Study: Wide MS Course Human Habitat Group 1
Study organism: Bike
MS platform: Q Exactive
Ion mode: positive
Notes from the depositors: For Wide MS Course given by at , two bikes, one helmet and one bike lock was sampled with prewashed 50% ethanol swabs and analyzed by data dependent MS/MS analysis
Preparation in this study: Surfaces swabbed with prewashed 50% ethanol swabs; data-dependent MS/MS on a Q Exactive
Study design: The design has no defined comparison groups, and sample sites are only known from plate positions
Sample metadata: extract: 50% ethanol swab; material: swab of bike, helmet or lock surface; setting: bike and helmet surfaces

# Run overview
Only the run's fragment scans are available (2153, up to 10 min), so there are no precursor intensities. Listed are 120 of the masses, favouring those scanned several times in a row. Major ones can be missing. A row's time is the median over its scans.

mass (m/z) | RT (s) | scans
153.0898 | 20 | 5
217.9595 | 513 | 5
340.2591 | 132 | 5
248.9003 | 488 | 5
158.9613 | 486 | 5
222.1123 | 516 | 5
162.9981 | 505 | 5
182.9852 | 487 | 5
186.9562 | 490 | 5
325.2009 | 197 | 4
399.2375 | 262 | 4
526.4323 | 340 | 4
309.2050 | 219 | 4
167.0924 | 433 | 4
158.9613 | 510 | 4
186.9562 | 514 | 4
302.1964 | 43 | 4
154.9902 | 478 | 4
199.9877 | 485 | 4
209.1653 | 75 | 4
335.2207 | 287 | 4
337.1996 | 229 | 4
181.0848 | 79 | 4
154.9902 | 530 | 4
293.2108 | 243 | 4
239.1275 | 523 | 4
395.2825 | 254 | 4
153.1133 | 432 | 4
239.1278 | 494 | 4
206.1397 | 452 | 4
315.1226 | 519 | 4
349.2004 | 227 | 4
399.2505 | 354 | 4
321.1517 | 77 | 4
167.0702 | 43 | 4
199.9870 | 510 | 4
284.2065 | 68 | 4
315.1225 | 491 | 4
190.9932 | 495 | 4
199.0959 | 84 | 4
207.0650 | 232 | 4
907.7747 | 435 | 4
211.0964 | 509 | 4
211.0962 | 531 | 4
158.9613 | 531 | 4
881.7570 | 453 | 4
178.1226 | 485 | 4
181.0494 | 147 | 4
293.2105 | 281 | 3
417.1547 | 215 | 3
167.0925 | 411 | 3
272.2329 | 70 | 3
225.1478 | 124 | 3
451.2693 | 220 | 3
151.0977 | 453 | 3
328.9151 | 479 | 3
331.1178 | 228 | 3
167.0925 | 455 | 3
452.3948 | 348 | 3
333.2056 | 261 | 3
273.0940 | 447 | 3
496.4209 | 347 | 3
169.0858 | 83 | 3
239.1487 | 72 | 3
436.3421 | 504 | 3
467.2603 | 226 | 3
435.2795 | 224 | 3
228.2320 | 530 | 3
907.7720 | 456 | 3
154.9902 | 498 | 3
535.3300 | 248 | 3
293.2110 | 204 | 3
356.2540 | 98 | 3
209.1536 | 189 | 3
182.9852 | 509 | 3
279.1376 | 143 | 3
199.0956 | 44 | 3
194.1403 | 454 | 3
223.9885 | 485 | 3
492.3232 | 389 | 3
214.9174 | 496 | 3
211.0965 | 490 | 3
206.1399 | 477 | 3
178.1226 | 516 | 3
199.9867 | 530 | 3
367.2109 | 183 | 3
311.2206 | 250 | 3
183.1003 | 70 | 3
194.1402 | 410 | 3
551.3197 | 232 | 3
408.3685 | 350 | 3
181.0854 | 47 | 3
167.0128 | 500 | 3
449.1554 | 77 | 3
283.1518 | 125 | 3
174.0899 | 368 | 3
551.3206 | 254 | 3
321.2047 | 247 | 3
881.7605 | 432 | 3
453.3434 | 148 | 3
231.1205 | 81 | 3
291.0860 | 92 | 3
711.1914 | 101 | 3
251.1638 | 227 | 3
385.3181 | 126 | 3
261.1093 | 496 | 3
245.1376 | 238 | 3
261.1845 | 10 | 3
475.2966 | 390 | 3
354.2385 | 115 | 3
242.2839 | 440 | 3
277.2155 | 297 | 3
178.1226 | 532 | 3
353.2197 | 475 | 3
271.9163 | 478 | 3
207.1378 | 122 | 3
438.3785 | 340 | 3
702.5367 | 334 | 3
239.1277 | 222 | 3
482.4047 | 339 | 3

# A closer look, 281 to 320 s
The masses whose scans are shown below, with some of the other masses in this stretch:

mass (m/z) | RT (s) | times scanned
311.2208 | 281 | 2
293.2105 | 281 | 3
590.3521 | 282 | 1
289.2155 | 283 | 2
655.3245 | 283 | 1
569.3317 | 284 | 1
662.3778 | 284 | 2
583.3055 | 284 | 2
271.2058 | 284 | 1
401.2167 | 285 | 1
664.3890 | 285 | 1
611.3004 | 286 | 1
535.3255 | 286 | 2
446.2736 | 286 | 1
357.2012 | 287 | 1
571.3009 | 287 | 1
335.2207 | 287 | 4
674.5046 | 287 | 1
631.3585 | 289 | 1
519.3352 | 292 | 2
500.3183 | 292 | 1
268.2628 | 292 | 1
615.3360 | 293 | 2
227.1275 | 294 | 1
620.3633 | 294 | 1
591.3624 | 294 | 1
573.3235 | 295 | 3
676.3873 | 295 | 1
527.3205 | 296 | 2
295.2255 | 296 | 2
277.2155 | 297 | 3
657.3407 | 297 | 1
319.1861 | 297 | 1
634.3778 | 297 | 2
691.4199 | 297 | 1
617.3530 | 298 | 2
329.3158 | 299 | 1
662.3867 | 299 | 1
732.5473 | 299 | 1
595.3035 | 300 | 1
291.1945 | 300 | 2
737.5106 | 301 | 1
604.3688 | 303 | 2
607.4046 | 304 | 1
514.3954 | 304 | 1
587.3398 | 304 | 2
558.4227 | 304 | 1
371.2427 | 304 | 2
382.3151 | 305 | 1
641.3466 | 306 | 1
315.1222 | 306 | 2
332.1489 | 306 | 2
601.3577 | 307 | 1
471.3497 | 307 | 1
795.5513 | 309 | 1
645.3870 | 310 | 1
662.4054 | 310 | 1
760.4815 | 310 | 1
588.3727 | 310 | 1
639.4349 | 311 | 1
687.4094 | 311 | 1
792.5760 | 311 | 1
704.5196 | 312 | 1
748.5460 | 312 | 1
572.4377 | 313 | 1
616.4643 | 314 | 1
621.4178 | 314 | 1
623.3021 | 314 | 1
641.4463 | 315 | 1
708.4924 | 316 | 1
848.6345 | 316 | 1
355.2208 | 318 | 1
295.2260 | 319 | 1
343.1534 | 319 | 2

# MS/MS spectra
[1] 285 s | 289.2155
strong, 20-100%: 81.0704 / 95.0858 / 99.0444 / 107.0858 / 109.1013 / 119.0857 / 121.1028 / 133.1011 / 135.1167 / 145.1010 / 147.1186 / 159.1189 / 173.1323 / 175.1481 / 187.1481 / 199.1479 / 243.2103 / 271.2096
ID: Mass differences fit CH2O2 to 243.2103. Tentative formulas, best first: C19H29O2+, score 0.85. Under C19H29O2+: assigned product ions: 243.2103 C18H27+, 199.1479 C15H19+, 187.1481 C14H19+, 175.1481 C13H19+, 173.1323 C13H17+, 145.1010 C11H13+, 135.1167 C10H15+, 133.1011 C10H13+, 119.0857 C9H11+, 109.1013 C8H13+, 107.0858 C8H11+, 99.0444 C5H7O2+, 95.0858 C7H11+, 81.0704 C6H9+. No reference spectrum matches.

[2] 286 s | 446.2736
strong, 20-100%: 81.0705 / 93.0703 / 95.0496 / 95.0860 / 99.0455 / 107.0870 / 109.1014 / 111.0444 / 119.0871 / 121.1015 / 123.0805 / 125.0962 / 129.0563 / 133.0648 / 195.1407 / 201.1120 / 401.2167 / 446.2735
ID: The ion is C22H40NO8+. This scan alone may not settle the call.
Fragment ions: 446.2735 C22H40NO8+ precursor; 401.2167 C20H33O8+ loss of C2H7N; 201.1120 C10H17O4+; 133.0648 C9H9O+; 121.1015 C9H13+; 111.0444 C6H7O2+; 109.1014 C8H13+; 95.0860 C7H11+; 95.0496 C6H7O+; 93.0703 C7H9+; 81.0705 C6H9+

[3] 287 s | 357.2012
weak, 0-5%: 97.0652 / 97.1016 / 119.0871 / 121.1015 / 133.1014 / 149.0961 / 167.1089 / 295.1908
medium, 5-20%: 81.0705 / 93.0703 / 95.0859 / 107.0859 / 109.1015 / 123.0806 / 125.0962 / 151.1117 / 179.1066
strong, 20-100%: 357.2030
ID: Low-mass fragments fit 151.1117 C10H15O+, 149.0961 C10H13O+, 133.1014 C10H13+, 121.1015 C9H13+, 109.1015 C8H13+, 107.0859 C8H11+, 97.1016 C7H13+, 97.0652 C6H9O+, 95.0859 C7H11+, 93.0703 C7H9+, 81.0705 C6H9+. Tentative formulas, best first: C17H29N2O6+, score 0.44. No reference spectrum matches.

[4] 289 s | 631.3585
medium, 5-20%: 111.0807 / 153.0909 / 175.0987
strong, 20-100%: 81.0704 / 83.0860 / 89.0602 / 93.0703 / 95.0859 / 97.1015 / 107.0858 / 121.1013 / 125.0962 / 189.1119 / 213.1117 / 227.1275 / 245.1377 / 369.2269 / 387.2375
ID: Low-mass fragments fit 121.1013 C9H13+, 111.0807 C7H11O+, 107.0858 C8H11+, 97.1015 C7H13+, 95.0859 C7H11+, 93.0703 C7H9+, 89.0602 C4H9O2+, 83.0860 C6H11+, 81.0704 C6H9+. Often a marker: 89.0602 (polyethylene glycol unit); isomers are possible. Tentative formulas, best first: C34H51N2O9+, score 0.16. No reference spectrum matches.

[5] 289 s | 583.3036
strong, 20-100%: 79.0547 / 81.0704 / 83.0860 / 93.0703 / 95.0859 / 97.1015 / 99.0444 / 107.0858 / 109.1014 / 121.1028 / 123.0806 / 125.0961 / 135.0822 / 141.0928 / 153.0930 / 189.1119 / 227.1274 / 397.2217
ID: Low-mass fragments fit 109.1014 C8H13+, 107.0858 C8H11+, 99.0444 C5H7O2+, 97.1015 C7H13+, 95.0859 C7H11+, 93.0703 C7H9+, 83.0860 C6H11+, 81.0704 C6H9+, 79.0547 C6H7+. No formula scored well. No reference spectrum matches.

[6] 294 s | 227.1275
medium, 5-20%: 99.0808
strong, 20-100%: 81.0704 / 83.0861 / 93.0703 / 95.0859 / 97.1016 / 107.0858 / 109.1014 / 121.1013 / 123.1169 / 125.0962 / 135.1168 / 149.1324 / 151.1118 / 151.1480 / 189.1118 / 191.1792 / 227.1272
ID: The ion is C12H19O4+. This scan alone may not settle the call.
Fragment ions: 227.1272 C12H19O4+ precursor; 189.1118 C9H17O4+ loss of C3H2; 151.1118 C10H15O+ loss of C2H4O3; 149.1324 C11H17+ loss of CH2O4; 135.1168 C10H15+ loss of C2H4O4; 123.1169 C9H15+ loss of C3H4O4; 121.1013 C9H13+ loss of C3H6O4; 109.1014 C8H13+ loss of C4H6O4; 107.0858 C8H11+ loss of C4H8O4; 99.0808 C6H11O+ loss of C6H8O3; 97.1016 C7H13+ loss of C5H6O4; 95.0859 C7H11+ loss of C5H8O4; 93.0703 C7H9+ loss of C5H10O4; 83.0861 C6H11+ loss of C6H8O4; 81.0704 C6H9+ loss of C6H10O4

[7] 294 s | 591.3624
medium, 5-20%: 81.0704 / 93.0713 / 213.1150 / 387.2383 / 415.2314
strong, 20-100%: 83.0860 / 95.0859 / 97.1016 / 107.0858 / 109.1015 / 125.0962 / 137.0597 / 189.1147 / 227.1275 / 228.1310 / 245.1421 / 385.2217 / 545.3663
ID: Low-mass fragments fit 109.1015 C8H13+, 107.0858 C8H11+, 97.1016 C7H13+, 95.0859 C7H11+, 83.0860 C6H11+, 81.0704 C6H9+. No formula scored well. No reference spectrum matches.

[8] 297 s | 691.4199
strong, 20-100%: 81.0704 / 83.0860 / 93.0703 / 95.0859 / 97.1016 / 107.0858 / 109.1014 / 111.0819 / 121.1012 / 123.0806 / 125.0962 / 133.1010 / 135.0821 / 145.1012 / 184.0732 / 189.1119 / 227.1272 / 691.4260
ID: Tentative formulas, best first: C42H59O8+, score 0.62. If right, neutral C42H58O8, [M+H]+. Under C42H59O8+: peaks explained: 227.1272 C12H19O4+, 189.1119 C9H17O4+, 145.1012 C11H13+, 133.1010 C10H13+, 121.1012 C9H13+, 109.1014 C8H13+, 107.0858 C8H11+, 97.1016 C7H13+, 95.0859 C7H11+, 93.0703 C7H9+, 83.0860 C6H11+, 81.0704 C6H9+. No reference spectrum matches.

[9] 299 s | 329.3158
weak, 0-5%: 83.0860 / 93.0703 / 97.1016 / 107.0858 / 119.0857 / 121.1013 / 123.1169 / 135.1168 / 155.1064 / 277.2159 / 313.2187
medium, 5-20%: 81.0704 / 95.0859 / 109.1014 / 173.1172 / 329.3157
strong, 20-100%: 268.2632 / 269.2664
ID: Ion C19H41N2O2+, likely [M+H]+ of C19H40N2O2; structure open.
Fragment ions: 329.3157 C19H41N2O2+ precursor; 268.2632 C17H34NO+ loss of C2H7NO; 109.1014 C8H13+; 95.0859 C7H11+; 81.0704 C6H9+
Possible structures for C19H40N2O2 [M+H]+ (probability): N,N-dimethyl-3-(tetradecanoylamino)propan-1-amine oxide, CCCCCCCCCCCCCC(=O)NCCC[N+](C)(C)[O-]: 44%; other: 56%

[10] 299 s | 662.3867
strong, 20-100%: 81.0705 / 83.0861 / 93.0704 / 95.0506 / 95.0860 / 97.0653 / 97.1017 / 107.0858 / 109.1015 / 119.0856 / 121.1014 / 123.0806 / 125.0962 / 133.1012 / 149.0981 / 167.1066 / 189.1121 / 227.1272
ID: Low-mass fragments fit 133.1012 C10H13+, 121.1014 C9H13+, 119.0856 C9H11+, 109.1015 C8H13+, 107.0858 C8H11+, 97.1017 C7H13+, 97.0653 C6H9O+, 95.0860 C7H11+, 93.0704 C7H9+, 83.0861 C6H11+, 81.0705 C6H9+. Tentative formulas, best first: C34H57NNaO10+, score 0.17. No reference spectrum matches.

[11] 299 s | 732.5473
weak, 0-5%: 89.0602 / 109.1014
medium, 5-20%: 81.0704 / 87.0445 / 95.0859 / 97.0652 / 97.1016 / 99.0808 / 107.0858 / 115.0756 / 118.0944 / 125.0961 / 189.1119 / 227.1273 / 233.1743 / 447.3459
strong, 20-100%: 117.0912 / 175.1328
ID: [M+NH4]+ of C36H74O13; best candidate, uncertain: PPG (12), CC(O)COC(C)COC(C)COC(C)COC(C)COC(C)COC(C)COC(C)COC(C)COC(C)COC(C)COC(C)CO. Likely class: Organooxygen compounds.
Fragment ions: 233.1743 C12H25O4+; 227.1273 C12H19O4+; 189.1119 C9H17O4+; 175.1328 C9H19O3+; 117.0912 C6H13O2+; 115.0756 C6H11O2+; 109.1014 C8H13+; 107.0858 C8H11+; 99.0808 C6H11O+; 97.1016 C7H13+; 97.0652 C6H9O+; 95.0859 C7H11+; 89.0602 C4H9O2+; 87.0445 C4H7O2+; 81.0704 C6H9+
Possible structures for C36H74O13 [M+NH4]+ (probability): PPG (12), CC(O)COC(C)COC(C)COC(C)COC(C)COC(C)COC(C)COC(C)COC(C)COC(C)COC(C)COC(C)CO: 69%; OCCCOCCCOCCCOCCCOCCCOCCCOCCCOCCCOCCCOCCCOCCCOCCCO: 5%; other: 26%

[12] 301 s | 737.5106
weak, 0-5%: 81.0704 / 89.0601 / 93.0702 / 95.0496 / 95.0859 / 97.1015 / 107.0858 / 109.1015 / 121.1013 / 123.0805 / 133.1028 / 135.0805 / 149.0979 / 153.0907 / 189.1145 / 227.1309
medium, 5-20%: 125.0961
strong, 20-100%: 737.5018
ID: Low-mass fragments fit 121.1013 C9H13+, 109.1015 C8H13+, 107.0858 C8H11+, 97.1015 C7H13+, 95.0859 C7H11+, 95.0496 C6H7O+, 93.0702 C7H9+, 89.0601 C4H9O2+, 81.0704 C6H9+. Often a marker: 89.0601 (polyethylene glycol unit); isomers are possible. No formula scored well. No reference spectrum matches.

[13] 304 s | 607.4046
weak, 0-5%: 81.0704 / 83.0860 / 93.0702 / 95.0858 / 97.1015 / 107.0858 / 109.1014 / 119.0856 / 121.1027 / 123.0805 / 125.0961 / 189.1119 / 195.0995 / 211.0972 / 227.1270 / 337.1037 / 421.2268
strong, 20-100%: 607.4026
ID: Low-mass fragments fit 119.0856 C9H11+, 109.1014 C8H13+, 107.0858 C8H11+, 97.1015 C7H13+, 95.0858 C7H11+, 93.0702 C7H9+, 83.0860 C6H11+, 81.0704 C6H9+. No formula scored well. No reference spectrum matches.

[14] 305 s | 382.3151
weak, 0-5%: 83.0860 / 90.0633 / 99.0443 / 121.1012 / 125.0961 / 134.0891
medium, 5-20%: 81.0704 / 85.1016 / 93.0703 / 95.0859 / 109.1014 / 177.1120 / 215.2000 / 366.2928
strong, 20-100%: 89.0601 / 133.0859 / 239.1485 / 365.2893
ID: Tentatively 3,6,9,12,15-Pentaoxatetracosan-1-ol, CCCCCCCCCOCCOCCOCCOCCOCCO or a related isomer (C19H40O6, [M+NH4]+). Likely class: Organooxygen compounds.
Fragment ions: 365.2893 C19H41O6+ loss of NH3; 239.1485 C10H23O6+ loss of C9H21N; 177.1120 C8H17O4+; 133.0859 C6H13O3+; 121.1012 C9H13+; 109.1014 C8H13+; 99.0443 C5H7O2+; 95.0859 C7H11+; 93.0703 C7H9+; 89.0601 C4H9O2+; 85.1016 C6H13+; 83.0860 C6H11+; 81.0704 C6H9+
Possible structures for C19H40O6 [M+NH4]+ (probability): 3,6,9,12,15-Pentaoxatetracosan-1-ol, CCCCCCCCCOCCOCCOCCOCCOCCO: 32%; other: 68%

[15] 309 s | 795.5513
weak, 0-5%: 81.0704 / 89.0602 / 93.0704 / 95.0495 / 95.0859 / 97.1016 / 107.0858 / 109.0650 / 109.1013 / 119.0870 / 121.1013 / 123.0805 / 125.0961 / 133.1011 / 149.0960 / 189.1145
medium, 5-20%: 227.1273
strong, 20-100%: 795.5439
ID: Low-mass fragments fit 149.0960 C10H13O+, 133.1011 C10H13+, 121.1013 C9H13+, 109.1013 C8H13+, 109.0650 C7H9O+, 107.0858 C8H11+, 97.1016 C7H13+, 95.0859 C7H11+, 95.0495 C6H7O+, 93.0704 C7H9+, 89.0602 C4H9O2+, 81.0704 C6H9+. Often a marker: 89.0602 (polyethylene glycol unit); isomers are possible. No formula scored well. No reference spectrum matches.

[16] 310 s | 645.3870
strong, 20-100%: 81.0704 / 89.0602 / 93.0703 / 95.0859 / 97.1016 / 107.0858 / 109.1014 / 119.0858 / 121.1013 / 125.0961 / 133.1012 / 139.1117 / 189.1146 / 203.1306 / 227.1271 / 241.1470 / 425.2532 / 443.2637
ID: Low-mass fragments fit 139.1117 C9H15O+, 133.1012 C10H13+, 121.1013 C9H13+, 119.0858 C9H11+, 109.1014 C8H13+, 107.0858 C8H11+, 97.1016 C7H13+, 95.0859 C7H11+, 93.0703 C7H9+, 89.0602 C4H9O2+, 81.0704 C6H9+. Often a marker: 89.0602 (polyethylene glycol unit); isomers are possible. No formula scored well. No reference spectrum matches.

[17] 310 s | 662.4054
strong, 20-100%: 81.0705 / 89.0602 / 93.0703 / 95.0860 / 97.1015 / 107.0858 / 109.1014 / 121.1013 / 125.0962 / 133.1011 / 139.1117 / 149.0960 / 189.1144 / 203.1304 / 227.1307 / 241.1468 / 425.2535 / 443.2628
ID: Low-mass fragments fit 149.0960 C10H13O+, 139.1117 C9H15O+, 133.1011 C10H13+, 121.1013 C9H13+, 109.1014 C8H13+, 107.0858 C8H11+, 97.1015 C7H13+, 95.0860 C7H11+, 93.0703 C7H9+, 89.0602 C4H9O2+, 81.0705 C6H9+. Often a marker: 89.0602 (polyethylene glycol unit); isomers are possible. No formula scored well. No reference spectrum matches.

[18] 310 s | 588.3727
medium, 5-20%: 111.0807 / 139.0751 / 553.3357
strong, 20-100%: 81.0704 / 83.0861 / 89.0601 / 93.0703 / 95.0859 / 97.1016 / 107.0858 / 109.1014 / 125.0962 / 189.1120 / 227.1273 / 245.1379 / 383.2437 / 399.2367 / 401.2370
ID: Ion formula probably C30H54NO10+.
Fragment ions: 553.3357 C30H49O9+ loss of H2O + NH3; 401.2370 C17H37O10+ loss of C13H17N; 399.2367 C21H35O7+ loss of C9H19NO3; 383.2437 C21H35O6+; 245.1379 C12H21O5+; 227.1273 C12H19O4+; 189.1120 C9H17O4+; 139.0751 C8H11O2+; 111.0807 C7H11O+; 109.1014 C8H13+; 107.0858 C8H11+; 97.1016 C7H13+; 95.0859 C7H11+; 93.0703 C7H9+; 89.0601 C4H9O2+; 83.0861 C6H11+; 81.0704 C6H9+

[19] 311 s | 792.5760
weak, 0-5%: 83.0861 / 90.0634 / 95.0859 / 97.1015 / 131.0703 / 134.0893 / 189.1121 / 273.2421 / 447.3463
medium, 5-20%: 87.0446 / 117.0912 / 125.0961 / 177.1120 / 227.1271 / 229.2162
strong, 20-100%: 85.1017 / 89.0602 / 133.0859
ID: Low-mass fragments fit 133.0859 C6H13O3+, 117.0912 C6H13O2+, 89.0602 C4H9O2+, 87.0446 C4H7O2+, 85.1017 C6H13+. Often a marker: 133.0859 (polyethylene glycol unit), 89.0602 (polyethylene glycol unit); isomers are possible. No formula scored well. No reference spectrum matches.

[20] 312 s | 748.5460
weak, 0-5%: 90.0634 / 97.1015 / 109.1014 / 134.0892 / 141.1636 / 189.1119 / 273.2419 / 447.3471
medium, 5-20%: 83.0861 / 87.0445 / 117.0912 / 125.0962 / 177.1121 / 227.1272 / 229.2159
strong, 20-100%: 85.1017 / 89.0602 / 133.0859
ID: Low-mass fragments fit 133.0859 C6H13O3+, 117.0912 C6H13O2+, 89.0602 C4H9O2+, 87.0445 C4H7O2+, 85.1017 C6H13+, 83.0861 C6H11+. Often a marker: 133.0859 (polyethylene glycol unit), 89.0602 (polyethylene glycol unit); isomers are possible. Tentative formulas, best first: C40H79NO9P+, score 0.22. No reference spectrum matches.

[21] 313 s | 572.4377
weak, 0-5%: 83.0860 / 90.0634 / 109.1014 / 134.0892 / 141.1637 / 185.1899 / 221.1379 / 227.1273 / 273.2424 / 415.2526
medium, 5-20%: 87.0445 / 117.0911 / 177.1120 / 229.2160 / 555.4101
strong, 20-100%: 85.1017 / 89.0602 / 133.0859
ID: Tentatively CCCCCCCCCCOCCOCCOCCOCCOCCOCCOCCOCCOCCO or a related isomer (C28H58O10, [M+NH4]+).
Fragment ions: 555.4101 C28H59O10+ loss of NH3; 273.2424 C16H33O3+; 229.2160 C14H29O2+; 177.1120 C8H17O4+; 133.0859 C6H13O3+; 117.0911 C6H13O2+; 89.0602 C4H9O2+; 87.0445 C4H7O2+; 85.1017 C6H13+

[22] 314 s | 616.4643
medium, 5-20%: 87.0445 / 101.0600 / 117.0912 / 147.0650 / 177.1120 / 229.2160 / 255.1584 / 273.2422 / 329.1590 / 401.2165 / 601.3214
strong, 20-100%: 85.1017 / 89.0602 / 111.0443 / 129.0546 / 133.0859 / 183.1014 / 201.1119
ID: Tentatively CCCCCCCCCCOCCOCCOCCOCCOCCOCCOCCOCCOCCOCCO or a related isomer (C30H62O11, [M+NH4]+). Likely class: Organooxygen compounds. This scan alone may not settle the call.
Fragment ions: 329.1590 C16H25O7+; 273.2422 C16H33O3+; 255.1584 C14H23O4+; 229.2160 C14H29O2+; 201.1119 C10H17O4+; 183.1014 C10H15O3+; 177.1120 C8H17O4+; 147.0650 C6H11O4+; 133.0859 C6H13O3+; 129.0546 C6H9O3+; 117.0912 C6H13O2+; 111.0443 C6H7O2+; 101.0600 C5H9O2+; 89.0602 C4H9O2+; 87.0445 C4H7O2+; 85.1017 C6H13+

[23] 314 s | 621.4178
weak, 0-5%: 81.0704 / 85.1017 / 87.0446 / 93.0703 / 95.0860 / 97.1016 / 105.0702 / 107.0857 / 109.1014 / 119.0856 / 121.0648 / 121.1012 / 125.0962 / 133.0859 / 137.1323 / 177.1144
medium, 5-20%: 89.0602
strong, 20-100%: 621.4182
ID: Appears at about the same time as scan 22, and together they fit one molecule, C30H62O11, as [M+NH4]+ there and [M+Na]+ here. The ion is then C30H62NaO11+.
Fragment ions: 621.4182 C30H62NaO11+ precursor; 137.1323 C10H17+; 133.0859 C6H13O3+; 121.1012 C9H13+; 121.0648 C8H9O+; 119.0856 C9H11+; 109.1014 C8H13+; 107.0857 C8H11+; 105.0702 C8H9+; 97.1016 C7H13+; 95.0860 C7H11+; 93.0703 C7H9+; 89.0602 C4H9O2+; 87.0446 C4H7O2+; 85.1017 C6H13+; 81.0704 C6H9+

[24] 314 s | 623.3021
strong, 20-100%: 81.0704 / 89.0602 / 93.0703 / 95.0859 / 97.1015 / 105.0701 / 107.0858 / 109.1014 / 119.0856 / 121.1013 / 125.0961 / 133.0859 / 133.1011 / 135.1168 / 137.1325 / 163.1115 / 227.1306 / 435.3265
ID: [M+Na]+ of C30H48O12; best candidate, uncertain: (AA-BD)3 cyclic, O=C1CCCCC(=O)OCCCCOC(=O)CCCCC(=O)OCCCCOC(=O)CCCCC(=O)OCCCCO1. This ion alone may not settle the call.
Fragment ions: 163.1115 C11H15O+; 137.1325 C10H17+; 135.1168 C10H15+; 133.1011 C10H13+; 133.0859 C6H13O3+; 121.1013 C9H13+; 119.0856 C9H11+; 109.1014 C8H13+; 107.0858 C8H11+; 105.0701 C8H9+; 97.1015 C7H13+; 95.0859 C7H11+; 93.0703 C7H9+; 89.0602 C4H9O2+; 81.0704 C6H9+

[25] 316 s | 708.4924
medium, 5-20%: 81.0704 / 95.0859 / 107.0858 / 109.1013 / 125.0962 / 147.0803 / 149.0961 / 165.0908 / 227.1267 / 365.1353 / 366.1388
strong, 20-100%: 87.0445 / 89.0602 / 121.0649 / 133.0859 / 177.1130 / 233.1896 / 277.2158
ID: [M+NH4]+ of C36H66O12; best candidate, uncertain: Octoxynol-11, CC(C)(C)CC(C)(C)c1ccc(OCCOCCOCCOCCOCCOCCOCCOCCOCCOCCOCCO)cc1.
Fragment ions: 366.1388 C14H24NO10+; 277.2158 C18H29O2+; 233.1896 C16H25O+; 177.1130 C8H17O4+; 165.0908 C10H13O2+; 149.0961 C10H13O+; 147.0803 C10H11O+; 133.0859 C6H13O3+; 121.0649 C8H9O+; 109.1013 C8H13+; 107.0858 C8H11+; 95.0859 C7H11+; 89.0602 C4H9O2+; 87.0445 C4H7O2+; 81.0704 C6H9+
Possible structures for C36H66O12 [M+NH4]+ (probability): Octoxynol-11, CC(C)(C)CC(C)(C)c1ccc(OCCOCCOCCOCCOCCOCCOCCOCCOCCOCCOCCO)cc1: 52%; CCCCCCCCc1ccc(OCCOCCOCCOCCOCCOCCOCCOCCOCCOCCOCCO)cc1: 8%; other: 40%

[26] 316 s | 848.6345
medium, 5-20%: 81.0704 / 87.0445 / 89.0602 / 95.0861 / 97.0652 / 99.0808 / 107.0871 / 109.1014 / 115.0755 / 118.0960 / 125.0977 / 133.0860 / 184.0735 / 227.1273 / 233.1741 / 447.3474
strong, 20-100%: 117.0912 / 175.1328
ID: Low-mass fragments fit 133.0860 C6H13O3+, 117.0912 C6H13O2+, 115.0755 C6H11O2+, 109.1014 C8H13+, 99.0808 C6H11O+, 97.0652 C6H9O+, 95.0861 C7H11+, 89.0602 C4H9O2+, 87.0445 C4H7O2+, 81.0704 C6H9+. No formula scored well. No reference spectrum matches.

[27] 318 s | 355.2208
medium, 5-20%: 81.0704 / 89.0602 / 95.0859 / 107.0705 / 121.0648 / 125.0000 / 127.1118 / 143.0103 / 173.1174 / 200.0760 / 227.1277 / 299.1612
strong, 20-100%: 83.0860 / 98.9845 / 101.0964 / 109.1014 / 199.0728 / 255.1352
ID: Low-mass fragments fit 173.1174 C9H17O3+, 127.1118 C8H15O+, 121.0648 C8H9O+, 109.1014 C8H13+, 107.0705 C4H11O3+, 101.0964 C6H13O+, 95.0859 C7H11+, 89.0602 C4H9O2+, 83.0860 C6H11+, 81.0704 C6H9+. No formula scored well. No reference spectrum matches.

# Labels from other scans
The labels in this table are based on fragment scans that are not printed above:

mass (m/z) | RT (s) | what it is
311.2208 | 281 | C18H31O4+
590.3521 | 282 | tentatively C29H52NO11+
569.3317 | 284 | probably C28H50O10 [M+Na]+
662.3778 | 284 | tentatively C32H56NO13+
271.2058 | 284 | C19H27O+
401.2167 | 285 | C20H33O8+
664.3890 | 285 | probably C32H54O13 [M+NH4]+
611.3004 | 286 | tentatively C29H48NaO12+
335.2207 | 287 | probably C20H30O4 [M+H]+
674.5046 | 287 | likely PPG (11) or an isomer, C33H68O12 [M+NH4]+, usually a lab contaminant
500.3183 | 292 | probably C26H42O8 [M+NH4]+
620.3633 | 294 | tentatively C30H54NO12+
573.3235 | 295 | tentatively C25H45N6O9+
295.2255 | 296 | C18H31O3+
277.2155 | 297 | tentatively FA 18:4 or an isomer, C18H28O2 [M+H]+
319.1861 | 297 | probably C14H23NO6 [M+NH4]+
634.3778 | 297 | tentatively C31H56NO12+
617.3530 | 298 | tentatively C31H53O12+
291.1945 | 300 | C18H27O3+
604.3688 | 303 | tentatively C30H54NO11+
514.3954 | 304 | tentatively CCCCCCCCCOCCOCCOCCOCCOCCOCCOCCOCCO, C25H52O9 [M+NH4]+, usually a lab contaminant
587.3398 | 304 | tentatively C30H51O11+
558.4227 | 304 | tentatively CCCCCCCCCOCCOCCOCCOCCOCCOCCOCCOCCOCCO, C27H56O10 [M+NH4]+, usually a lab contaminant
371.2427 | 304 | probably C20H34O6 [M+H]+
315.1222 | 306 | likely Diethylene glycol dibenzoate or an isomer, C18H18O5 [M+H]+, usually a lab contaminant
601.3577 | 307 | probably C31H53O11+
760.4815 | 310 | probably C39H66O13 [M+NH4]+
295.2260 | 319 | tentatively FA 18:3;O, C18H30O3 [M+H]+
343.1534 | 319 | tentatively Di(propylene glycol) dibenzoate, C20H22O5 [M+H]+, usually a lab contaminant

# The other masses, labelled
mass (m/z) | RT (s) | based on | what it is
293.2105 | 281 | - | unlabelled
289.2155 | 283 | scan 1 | unlabelled
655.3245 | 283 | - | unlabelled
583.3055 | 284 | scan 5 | unlabelled
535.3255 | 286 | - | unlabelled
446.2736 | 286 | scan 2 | probably C22H40NO8+
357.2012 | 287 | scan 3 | unlabelled
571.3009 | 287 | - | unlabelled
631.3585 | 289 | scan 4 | unlabelled
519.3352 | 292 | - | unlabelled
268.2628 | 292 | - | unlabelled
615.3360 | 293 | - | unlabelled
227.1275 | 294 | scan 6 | probably C12H19O4+
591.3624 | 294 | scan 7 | unlabelled
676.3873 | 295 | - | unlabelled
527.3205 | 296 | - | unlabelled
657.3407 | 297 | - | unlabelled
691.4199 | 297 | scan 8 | unlabelled
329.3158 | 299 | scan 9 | probably C19H40N2O2 [M+H]+
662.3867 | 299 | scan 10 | unlabelled
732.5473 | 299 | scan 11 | tentatively PPG (12), C36H74O13 [M+NH4]+, usually a lab contaminant
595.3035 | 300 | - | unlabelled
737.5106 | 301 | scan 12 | unlabelled
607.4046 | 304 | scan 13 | unlabelled
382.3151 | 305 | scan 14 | tentatively 3,6,9,12,15-Pentaoxatetracosan-1-ol or an isomer, C19H40O6 [M+NH4]+, usually a lab contaminant
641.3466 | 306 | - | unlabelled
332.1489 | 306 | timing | probably [M+NH4]+ of the molecule that gives 315.1222 (likely Diethylene glycol dibenzoate or an isomer), usually a lab contaminant
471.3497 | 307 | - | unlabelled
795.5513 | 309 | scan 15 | unlabelled
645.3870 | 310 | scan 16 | unlabelled
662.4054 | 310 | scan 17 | unlabelled
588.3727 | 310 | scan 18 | tentatively C30H54NO10+
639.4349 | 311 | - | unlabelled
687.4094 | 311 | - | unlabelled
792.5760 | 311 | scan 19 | unlabelled
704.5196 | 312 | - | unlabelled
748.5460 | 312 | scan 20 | unlabelled
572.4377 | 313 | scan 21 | tentatively CCCCCCCCCCOCCOCCOCCOCCOCCOCCOCCOCCOCCO or an isomer, C28H58O10 [M+NH4]+, usually a lab contaminant
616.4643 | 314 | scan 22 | tentatively CCCCCCCCCCOCCOCCOCCOCCOCCOCCOCCOCCOCCOCCO or an isomer, C30H62O11 [M+NH4]+, usually a lab contaminant
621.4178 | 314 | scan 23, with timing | probably [M+Na]+ of the molecule that gives 616.4643 (tentatively CCCCCCCCCCOCCOCCOCCOCCOCCOCCOCCOCCOCCOCCO or an isomer), usually a lab contaminant
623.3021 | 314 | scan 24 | tentatively (AA-BD)3 cyclic, C30H48O12 [M+Na]+, usually a lab contaminant
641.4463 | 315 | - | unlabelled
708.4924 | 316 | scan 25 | tentatively Octoxynol-11, C36H66O12 [M+NH4]+, usually a lab contaminant
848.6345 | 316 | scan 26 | unlabelled
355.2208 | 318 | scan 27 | unlabelled

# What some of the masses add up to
- At 306 s, 2 masses probably come from one molecule, likely Diethylene glycol dibenzoate or an isomer (C18H18O5), usually a lab contaminant: 315.1222 [M+H]+ and 332.1489 [M+NH4]+.
- At 314 s, 2 masses probably come from one molecule, tentatively CCCCCCCCCCOCCOCCOCCOCCOCCOCCOCCOCCOCCOCCO or an isomer (C30H62O11), usually a lab contaminant: 616.4643 [M+NH4]+ and 621.4178 [M+Na]+.